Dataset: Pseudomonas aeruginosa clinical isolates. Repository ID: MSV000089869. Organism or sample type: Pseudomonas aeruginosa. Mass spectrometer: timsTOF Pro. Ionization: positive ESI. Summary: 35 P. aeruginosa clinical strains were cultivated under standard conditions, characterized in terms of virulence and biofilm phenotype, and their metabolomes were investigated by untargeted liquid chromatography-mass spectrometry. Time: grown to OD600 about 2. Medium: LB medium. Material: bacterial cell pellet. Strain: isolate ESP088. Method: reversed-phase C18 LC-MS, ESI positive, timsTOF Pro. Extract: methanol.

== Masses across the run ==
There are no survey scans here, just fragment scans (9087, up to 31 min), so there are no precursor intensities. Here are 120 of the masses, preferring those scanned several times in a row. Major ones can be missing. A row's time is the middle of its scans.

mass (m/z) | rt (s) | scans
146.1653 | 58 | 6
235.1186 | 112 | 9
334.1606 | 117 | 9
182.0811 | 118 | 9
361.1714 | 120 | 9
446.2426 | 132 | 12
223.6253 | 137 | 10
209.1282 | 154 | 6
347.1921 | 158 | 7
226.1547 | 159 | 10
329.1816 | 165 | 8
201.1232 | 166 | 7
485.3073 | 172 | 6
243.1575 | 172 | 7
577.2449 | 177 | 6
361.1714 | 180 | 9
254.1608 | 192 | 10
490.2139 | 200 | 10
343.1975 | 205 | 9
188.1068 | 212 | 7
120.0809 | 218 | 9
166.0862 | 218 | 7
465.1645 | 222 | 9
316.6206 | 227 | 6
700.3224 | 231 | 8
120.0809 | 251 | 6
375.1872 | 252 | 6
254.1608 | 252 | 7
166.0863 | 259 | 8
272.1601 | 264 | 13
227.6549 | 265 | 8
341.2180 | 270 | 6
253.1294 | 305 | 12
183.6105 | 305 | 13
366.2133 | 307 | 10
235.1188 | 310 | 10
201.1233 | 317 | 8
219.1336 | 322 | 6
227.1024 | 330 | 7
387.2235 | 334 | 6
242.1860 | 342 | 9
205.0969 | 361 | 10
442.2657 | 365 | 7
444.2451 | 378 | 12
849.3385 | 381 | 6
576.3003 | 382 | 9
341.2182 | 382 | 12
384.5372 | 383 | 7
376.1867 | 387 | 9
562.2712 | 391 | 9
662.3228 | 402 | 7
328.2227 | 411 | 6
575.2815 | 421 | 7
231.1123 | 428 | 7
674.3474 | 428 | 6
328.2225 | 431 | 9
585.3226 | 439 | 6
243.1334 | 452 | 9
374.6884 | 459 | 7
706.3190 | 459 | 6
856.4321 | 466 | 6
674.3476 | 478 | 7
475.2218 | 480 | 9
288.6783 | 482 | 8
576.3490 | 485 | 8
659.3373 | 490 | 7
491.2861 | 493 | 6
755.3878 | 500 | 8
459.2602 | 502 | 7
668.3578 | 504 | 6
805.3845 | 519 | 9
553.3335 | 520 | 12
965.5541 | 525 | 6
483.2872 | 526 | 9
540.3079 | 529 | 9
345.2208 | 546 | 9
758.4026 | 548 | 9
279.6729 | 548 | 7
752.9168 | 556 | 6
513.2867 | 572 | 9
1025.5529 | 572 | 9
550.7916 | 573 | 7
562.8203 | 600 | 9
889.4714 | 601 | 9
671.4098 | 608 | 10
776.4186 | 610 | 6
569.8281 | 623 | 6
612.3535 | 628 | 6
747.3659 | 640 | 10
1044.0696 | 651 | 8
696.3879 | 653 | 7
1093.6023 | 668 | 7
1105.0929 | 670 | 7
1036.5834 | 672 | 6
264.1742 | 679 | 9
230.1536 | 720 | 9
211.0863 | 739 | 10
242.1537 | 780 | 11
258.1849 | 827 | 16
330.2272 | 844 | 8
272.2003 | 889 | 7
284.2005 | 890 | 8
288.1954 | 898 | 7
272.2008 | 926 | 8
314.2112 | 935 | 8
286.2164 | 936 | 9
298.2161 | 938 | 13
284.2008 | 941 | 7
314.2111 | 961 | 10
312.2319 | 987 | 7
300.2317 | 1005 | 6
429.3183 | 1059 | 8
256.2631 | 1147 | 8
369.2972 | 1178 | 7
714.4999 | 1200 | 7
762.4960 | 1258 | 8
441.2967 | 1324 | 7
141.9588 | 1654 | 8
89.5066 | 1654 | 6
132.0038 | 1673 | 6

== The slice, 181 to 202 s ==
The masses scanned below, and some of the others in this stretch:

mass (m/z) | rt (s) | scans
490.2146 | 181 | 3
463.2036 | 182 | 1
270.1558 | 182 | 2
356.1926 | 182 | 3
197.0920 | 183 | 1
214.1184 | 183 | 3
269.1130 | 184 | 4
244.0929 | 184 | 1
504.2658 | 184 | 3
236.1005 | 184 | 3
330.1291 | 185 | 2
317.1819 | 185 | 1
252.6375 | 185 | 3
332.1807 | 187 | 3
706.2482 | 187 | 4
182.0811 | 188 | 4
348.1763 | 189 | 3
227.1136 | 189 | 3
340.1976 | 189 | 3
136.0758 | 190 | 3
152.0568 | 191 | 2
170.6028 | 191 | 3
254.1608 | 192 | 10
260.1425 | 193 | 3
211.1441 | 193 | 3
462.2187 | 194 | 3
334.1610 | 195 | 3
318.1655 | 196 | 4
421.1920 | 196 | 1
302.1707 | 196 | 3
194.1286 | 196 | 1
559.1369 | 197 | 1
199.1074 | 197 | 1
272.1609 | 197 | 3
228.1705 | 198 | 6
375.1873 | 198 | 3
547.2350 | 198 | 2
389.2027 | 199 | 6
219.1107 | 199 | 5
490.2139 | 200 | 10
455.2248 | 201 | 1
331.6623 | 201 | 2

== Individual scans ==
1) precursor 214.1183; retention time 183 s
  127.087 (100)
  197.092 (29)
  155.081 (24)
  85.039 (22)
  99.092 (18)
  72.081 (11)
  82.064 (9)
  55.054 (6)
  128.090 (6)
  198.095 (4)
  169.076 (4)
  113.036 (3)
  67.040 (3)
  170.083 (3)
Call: C9H16N3O3+; most likely C9H15N3O3 as [M+H]+. No structure assigned. Confidence 0.95.
Structure candidates for C9H15N3O3 [M+H]+, most likely first: 2-[(2S,5S)-3,6-dioxo-5-propan-2-ylpiperazin-2-yl]acetamide, CC(C)C1NC(=O)C(CC(N)=O)NC1=O (in silico), p=19%; other, p=81%

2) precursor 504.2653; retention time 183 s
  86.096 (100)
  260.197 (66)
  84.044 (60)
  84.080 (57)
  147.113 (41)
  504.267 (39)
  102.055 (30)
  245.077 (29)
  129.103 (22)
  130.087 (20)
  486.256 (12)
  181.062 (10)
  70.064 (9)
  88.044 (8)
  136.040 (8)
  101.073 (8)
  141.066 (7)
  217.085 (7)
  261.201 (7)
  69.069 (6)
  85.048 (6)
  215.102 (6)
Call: C21H38N5O9+; most likely C21H37N5O9 as [M+H]+. No structure assigned. Confidence 0.98. Class: Polypeptides.
Structure candidates for C21H37N5O9 [M+H]+, most likely first: CCC(C)C(NC(=O)C(CC(=O)O)NC(=O)C(N)CCC(=O)O)C(=O)NC(CCCCN)C(=O)O (in silico), p=15%; other, p=85%

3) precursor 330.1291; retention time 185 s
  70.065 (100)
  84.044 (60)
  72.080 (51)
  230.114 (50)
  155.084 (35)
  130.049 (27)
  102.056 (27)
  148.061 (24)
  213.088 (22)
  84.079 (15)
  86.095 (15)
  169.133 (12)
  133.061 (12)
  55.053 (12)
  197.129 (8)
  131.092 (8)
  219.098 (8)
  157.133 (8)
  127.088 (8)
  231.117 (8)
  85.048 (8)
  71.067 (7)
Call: C13H20N3O7+; most likely C13H19N3O7 as [M+H]+. No structure assigned. Confidence 0.80.

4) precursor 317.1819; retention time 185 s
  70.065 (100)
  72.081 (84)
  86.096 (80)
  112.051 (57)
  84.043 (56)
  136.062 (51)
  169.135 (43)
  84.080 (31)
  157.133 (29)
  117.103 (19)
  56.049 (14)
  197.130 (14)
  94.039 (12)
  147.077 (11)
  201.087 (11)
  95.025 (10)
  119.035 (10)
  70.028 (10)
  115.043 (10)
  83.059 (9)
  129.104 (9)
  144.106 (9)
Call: C13H25N4O5+; most likely C13H24N4O5 as [M+H]+. No structure assigned. Confidence 0.92.

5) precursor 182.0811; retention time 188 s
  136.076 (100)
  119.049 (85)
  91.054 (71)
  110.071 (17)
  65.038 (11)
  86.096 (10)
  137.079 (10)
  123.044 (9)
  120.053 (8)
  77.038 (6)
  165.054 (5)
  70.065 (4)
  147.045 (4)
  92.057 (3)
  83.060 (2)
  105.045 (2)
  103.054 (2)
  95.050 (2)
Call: Formula C9H11NO3, ion [M+H]+. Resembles Tyrosine (NC(Cc1ccc(O)cc1)C(=O)O) but not peak for peak; possibly an isomer. Alternative with the same formula: 3-Hydroxyphenylalanine (NC(Cc1cccc(O)c1)C(=O)O).

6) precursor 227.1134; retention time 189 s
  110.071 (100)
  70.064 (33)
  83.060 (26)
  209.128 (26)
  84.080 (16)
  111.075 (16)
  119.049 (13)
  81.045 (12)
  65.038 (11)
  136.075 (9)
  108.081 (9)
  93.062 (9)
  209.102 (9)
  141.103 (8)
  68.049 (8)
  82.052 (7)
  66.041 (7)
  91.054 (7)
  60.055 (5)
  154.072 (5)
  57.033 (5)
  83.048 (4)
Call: C9H15N4O3+; most likely C9H14N4O3 as [M+H]+. No structure assigned. Confidence 1.00.
Structure candidates for C9H14N4O3 [M+H]+, most likely first: Carnosine, NCCC(=O)NC(Cc1cnc[nH]1)C(=O)O, p=16%; CC(NC(=O)C(N)Cc1cnc[nH]1)C(=O)O, p=12%; Alanylhistidine, CC(N)C(=O)NC(Cc1cnc[nH]1)C(=O)O, p=8%; other, p=64%

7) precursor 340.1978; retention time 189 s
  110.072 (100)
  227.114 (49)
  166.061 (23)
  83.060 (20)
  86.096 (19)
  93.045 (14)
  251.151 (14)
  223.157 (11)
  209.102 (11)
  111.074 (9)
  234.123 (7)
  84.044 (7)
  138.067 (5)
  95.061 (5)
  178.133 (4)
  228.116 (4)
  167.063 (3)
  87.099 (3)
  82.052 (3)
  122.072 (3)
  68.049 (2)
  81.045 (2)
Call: [M+H]+ of C15H25N5O4; a weak lead is CCC(C)C(N)C(=O)NC(Cc1cnc[nH]1)C(=O)NC(C)C(=O)O or something close to it. Confidence 0.52. Class: Polypeptides.
Structure candidates for C15H25N5O4 [M+H]+, most likely first: CCC(C)C(N)C(=O)NC(Cc1cnc[nH]1)C(=O)NC(C)C(=O)O, p=46%; CC(C)CC(N)C(=O)NC(Cc1cnc[nH]1)C(=O)NC(C)C(=O)O, p=4%; other, p=50%

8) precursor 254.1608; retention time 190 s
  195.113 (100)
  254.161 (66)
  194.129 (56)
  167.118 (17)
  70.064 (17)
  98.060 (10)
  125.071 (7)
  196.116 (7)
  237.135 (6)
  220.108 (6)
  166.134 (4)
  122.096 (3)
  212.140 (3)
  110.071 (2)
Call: [M+H]+ of C11H19N5O2; a weak lead is Verpacamide A, NC(N)=NCCCC1NC(=O)C2CCCN2C1=O or something close to it. Confidence 0.59. Class: Carboxylic acids and derivatives.

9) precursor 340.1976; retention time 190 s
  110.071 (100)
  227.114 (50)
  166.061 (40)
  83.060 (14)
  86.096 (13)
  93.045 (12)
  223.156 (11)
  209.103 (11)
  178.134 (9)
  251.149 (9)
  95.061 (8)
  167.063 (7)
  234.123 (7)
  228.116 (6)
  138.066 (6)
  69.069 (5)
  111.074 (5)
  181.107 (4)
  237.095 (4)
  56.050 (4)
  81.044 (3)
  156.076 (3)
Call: [M+H]+ of C15H25N5O4; a weak lead is CCC(C)C(N)C(=O)NC(Cc1cnc[nH]1)C(=O)NC(C)C(=O)O or something close to it. Confidence 0.52. Class: Polypeptides.
Structure candidates for C15H25N5O4 [M+H]+, most likely first: CCC(C)C(N)C(=O)NC(Cc1cnc[nH]1)C(=O)NC(C)C(=O)O, p=46%; CC(C)CC(N)C(=O)NC(Cc1cnc[nH]1)C(=O)NC(C)C(=O)O, p=4%; other, p=50%

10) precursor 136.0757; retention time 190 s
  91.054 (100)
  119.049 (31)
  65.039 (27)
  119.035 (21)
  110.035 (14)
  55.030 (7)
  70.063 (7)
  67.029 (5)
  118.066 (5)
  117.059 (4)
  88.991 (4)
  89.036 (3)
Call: Losses from the precursor: NH3 to 119.049, CH3NO to 91.054. Composition C8H10NO+; not identified further. This scan alone may not settle the call. Confidence 0.98.

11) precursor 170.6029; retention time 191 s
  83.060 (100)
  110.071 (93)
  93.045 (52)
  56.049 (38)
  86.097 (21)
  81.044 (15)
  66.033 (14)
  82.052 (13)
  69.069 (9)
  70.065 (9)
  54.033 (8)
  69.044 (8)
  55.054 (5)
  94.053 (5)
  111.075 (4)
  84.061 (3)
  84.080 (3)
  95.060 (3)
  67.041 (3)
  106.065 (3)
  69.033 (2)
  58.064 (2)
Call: Not annotated.

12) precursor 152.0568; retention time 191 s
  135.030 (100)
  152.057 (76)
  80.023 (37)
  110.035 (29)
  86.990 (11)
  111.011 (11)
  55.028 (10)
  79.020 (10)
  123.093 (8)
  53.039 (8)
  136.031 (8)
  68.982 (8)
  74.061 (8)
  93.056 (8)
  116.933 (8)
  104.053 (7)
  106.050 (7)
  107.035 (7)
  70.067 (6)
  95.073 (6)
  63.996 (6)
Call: Losses from the precursor: NH3 to 135.030. Composition C5H6N5O+; not identified further. This scan alone may not settle the call. Confidence 0.98.

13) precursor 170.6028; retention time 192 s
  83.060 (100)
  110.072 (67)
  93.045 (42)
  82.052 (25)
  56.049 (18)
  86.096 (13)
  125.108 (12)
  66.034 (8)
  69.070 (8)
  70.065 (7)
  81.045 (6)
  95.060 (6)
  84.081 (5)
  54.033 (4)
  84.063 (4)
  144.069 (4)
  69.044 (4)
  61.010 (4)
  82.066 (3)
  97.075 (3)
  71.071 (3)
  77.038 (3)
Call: No annotation.

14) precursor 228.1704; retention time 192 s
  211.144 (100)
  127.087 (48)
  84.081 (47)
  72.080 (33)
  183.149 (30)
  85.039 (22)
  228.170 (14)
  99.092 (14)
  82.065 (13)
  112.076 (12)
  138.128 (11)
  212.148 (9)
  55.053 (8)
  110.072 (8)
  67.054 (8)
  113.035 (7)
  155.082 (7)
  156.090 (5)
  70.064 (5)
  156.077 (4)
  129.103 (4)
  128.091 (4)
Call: Composition C11H22N3O2+; not identified further. Confidence 0.97. Class: Carboxylic acids and derivatives.
Structure candidates for C11H21N3O2 [M+H]+, most likely first: 3-(4-aminobutyl)-6-propan-2-ylpiperazine-2,5-dione, CC(C)C1NC(=O)C(CCCCN)NC1=O (in silico), p=10%; other, p=90%

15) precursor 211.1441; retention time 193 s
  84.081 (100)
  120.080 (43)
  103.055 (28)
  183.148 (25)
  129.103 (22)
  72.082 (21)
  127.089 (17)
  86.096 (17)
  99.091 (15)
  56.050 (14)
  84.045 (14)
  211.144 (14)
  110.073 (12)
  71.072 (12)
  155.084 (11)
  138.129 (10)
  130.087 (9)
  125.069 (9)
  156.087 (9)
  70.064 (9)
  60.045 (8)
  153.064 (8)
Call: Losses from the precursor: CO to 183.148, C3H9NO2 to 120.080. Tentative composition C11H19N2O2+. Confidence 0.74.

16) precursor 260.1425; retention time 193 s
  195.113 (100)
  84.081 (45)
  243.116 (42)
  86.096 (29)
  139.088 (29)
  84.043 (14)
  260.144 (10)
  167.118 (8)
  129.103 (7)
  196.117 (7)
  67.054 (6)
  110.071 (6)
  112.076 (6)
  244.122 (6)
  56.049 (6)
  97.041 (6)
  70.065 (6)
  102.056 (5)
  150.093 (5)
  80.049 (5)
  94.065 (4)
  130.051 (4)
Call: Losses from the precursor: NH3 to 243.116. C11H22N3O2S+; most likely C11H21N3O2S as [M+H]+. No structure assigned. Confidence 0.76.
Structure candidates for C11H21N3O2S [M+H]+, most likely first: CSCCC1NC(=O)C(CCCCN)NC1=O (in silico), p=10%; other, p=90%

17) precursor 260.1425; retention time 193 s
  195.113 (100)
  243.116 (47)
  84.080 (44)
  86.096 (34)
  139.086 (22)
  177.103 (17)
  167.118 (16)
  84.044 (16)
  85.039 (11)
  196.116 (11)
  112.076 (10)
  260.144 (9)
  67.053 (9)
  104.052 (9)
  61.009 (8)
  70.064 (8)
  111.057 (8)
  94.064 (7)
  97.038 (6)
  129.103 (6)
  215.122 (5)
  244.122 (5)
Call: Losses from the precursor: NH3 to 243.116. C11H22N3O2S+; most likely C11H21N3O2S as [M+H]+. No structure assigned. Confidence 0.83.

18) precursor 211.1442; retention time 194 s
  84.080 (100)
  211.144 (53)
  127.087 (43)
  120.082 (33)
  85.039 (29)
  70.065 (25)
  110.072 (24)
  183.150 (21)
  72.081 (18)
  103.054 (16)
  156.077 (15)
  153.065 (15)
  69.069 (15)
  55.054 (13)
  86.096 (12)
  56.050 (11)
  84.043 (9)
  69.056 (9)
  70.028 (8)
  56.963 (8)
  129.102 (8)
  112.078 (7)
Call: Losses from the precursor: CO to 183.150, C3H9NO2 to 120.082. Tentative composition C11H19N2O2+. Confidence 0.63.

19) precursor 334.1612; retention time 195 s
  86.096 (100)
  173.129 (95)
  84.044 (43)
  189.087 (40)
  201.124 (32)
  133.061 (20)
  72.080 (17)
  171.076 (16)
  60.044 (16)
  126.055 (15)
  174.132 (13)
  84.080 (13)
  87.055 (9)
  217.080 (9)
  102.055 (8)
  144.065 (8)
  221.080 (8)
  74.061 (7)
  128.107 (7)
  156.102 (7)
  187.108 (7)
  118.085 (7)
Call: [M+H]+ of C13H23N3O7; a weak lead is Ser-Asp-Ile, CCC(C)C(NC(=O)C(CC(=O)O)NC(=O)C(N)CO)C(=O)O or something close to it. Confidence 0.51.

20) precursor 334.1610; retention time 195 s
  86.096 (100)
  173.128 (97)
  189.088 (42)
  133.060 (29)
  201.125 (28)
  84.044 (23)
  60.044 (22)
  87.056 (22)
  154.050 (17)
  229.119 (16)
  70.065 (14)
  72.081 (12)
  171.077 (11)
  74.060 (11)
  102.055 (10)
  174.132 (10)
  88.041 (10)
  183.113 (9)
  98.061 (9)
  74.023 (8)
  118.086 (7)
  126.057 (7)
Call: [M+H]+ of C13H23N3O7; a weak lead is Ser-Asp-Ile, CCC(C)C(NC(=O)C(CC(=O)O)NC(=O)C(N)CO)C(=O)O or something close to it. Confidence 0.51. Class: Polypeptides.

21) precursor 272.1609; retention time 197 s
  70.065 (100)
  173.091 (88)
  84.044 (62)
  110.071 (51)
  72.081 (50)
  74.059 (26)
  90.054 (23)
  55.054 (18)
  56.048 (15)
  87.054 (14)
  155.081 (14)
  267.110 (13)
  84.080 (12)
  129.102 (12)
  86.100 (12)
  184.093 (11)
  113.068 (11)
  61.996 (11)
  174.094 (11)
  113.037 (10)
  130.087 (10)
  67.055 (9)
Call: C12H22N3O4+; most likely C12H21N3O4 as [M+H]+. No structure assigned. This scan alone may not settle the call. Confidence 0.76.
Structure candidates for C12H21N3O4 [M+H]+, most likely first: Val-Pro-Gly, CC(C)C(N)C(=O)N1CCCC1C(=O)NCC(=O)O, p=31%; Val-Gly-Pro, CC(C)C(N)C(=O)NCC(=O)N1CCCC1C(=O)O, p=6%; other, p=63%

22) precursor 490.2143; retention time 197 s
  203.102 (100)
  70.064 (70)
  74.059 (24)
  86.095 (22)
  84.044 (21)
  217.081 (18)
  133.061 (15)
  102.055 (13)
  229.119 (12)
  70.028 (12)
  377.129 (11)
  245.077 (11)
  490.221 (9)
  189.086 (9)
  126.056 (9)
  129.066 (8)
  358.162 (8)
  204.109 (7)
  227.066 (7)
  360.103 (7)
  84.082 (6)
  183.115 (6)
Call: C19H32N5O10+; most likely C19H31N5O10 as [M+H]+. No structure assigned. Confidence 0.75.

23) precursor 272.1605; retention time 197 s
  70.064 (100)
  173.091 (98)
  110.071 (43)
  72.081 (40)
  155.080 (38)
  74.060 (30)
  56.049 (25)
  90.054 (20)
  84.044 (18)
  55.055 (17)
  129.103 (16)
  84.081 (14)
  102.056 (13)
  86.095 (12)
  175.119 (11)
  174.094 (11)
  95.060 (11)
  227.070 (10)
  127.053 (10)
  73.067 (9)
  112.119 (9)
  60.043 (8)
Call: C12H22N3O4+; most likely C12H21N3O4 as [M+H]+. No structure assigned. Confidence 0.83.
Structure candidates for C12H21N3O4 [M+H]+, most likely first: Val-Pro-Gly, CC(C)C(N)C(=O)N1CCCC1C(=O)NCC(=O)O, p=20%; Vazabitide A, CC(C)C(N)C(=O)NC(C(=O)O)C1CC(O)C2CN21, p=6%; Pro-Gly-Val, CC(C)C(NC(=O)CNC(=O)C1CCCN1)C(=O)O, p=4%; other, p=70%

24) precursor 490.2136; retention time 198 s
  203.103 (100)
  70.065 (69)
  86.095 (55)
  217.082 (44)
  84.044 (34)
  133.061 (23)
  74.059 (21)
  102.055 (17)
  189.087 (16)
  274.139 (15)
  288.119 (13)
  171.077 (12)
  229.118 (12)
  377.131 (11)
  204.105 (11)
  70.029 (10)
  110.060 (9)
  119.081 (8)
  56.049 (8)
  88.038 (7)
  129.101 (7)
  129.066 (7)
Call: C19H32N5O10+; most likely C19H31N5O10 as [M+H]+. No structure assigned. Confidence 0.76.

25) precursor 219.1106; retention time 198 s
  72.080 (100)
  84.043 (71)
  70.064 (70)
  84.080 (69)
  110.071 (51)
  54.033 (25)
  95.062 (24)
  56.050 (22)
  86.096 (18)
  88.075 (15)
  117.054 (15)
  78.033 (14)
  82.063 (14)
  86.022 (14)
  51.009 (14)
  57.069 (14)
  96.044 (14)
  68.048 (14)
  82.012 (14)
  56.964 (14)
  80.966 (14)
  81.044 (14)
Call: Small ions: 110.071 C5H8N3+, 86.096 C5H12N+, 84.080 C5H10N+, 72.080 C4H10N+, 56.050 C3H6N+. Possible markers: 110.071 (histidine immonium), 84.080 (lysine or pipecolate immonium).

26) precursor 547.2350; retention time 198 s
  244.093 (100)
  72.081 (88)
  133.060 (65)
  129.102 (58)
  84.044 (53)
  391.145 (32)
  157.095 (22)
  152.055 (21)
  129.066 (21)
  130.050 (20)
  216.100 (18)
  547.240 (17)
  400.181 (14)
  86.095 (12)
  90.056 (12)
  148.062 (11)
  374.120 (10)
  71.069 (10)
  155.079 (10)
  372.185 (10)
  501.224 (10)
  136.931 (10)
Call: Tentative composition C21H35N6O11+. Confidence 0.60.
Structure candidates for C21H34N6O11 [M+H]+, most likely first: CC(C)C(NC(=O)C(CCC(=O)O)NC(=O)C(N)CC(N)=O)C(=O)NCC(=O)NC(CCC(=O)O)C(=O)O (in silico), p=8%; CC(C)C(NC(=O)CNC(=O)C(CCC(N)=O)NC(=O)C(N)CCC(=O)O)C(=O)NC(CC(=O)O)C(=O)O (in silico), p=3%; other, p=89%

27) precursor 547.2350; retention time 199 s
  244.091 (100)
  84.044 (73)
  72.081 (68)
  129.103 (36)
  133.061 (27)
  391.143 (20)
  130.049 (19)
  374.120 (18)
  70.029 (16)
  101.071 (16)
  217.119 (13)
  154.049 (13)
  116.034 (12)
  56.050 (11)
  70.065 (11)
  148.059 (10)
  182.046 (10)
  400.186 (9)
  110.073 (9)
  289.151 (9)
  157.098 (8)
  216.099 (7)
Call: Small ions: 129.103 C6H13N2O+, 101.071 C4H9N2O+, 84.044 C4H6NO+, 72.081 C4H10N+, 70.029 C3H4NO+. Possible markers: 84.044 (glutamate or glutamine fragment).

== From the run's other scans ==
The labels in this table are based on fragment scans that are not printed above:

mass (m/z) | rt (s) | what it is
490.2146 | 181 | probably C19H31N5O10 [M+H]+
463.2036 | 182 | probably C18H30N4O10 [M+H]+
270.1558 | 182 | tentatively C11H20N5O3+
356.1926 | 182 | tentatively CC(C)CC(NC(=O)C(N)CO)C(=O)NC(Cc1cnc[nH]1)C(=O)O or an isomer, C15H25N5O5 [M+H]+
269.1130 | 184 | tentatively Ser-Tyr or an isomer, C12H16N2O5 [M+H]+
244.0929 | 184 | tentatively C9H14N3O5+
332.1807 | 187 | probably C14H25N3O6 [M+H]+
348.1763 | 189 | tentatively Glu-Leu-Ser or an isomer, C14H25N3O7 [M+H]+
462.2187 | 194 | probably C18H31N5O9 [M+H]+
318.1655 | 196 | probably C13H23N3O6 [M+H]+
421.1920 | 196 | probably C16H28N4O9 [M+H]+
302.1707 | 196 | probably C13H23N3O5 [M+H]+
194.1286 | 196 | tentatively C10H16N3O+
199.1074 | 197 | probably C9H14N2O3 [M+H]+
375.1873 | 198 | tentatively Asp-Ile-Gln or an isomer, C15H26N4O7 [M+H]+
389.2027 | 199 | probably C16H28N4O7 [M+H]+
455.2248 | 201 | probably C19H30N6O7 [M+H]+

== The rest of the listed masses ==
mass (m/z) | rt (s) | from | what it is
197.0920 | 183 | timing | probably [M+H-NH3]+ of the molecule that gives 214.1184 (C9H15N3O3)
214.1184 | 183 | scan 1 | probably C9H15N3O3 [M+H]+
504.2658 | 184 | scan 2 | probably C21H37N5O9 [M+H]+
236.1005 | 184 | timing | probably [M+Na]+ of the molecule that gives 214.1184 (C9H15N3O3)
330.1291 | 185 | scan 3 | probably C13H19N3O7 [M+H]+
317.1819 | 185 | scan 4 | probably C13H24N4O5 [M+H]+
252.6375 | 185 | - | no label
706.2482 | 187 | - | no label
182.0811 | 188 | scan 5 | tentatively Tyrosine or an isomer, C9H11NO3 [M+H]+
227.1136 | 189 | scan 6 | probably C9H14N4O3 [M+H]+
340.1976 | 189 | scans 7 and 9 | tentatively CCC(C)C(N)C(=O)NC(Cc1cnc[nH]1)C(=O)NC(C)C(=O)O or an isomer, C15H25N5O4 [M+H]+
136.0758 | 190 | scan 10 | probably C8H10NO+
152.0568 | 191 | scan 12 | probably C5H6N5O+
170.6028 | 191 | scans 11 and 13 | no label
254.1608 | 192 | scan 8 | tentatively Verpacamide A or an isomer, C11H19N5O2 [M+H]+
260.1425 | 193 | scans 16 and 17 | probably C11H21N3O2S [M+H]+
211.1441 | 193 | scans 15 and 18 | tentatively C11H19N2O2+
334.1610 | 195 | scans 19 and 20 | tentatively Ser-Asp-Ile or an isomer, C13H23N3O7 [M+H]+
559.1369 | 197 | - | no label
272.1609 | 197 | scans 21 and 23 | probably C12H21N3O4 [M+H]+
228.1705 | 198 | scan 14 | C11H22N3O2+
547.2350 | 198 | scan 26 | tentatively C21H35N6O11+
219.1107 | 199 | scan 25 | no label
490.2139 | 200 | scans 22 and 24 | probably C19H31N5O10 [M+H]+
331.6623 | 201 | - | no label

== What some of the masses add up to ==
- At 183 s, 3 masses probably come from one molecule, C9H15N3O3: 214.1184 [M+H]+, 236.1005 [M+Na]+ and 197.0920 [M+H-NH3]+.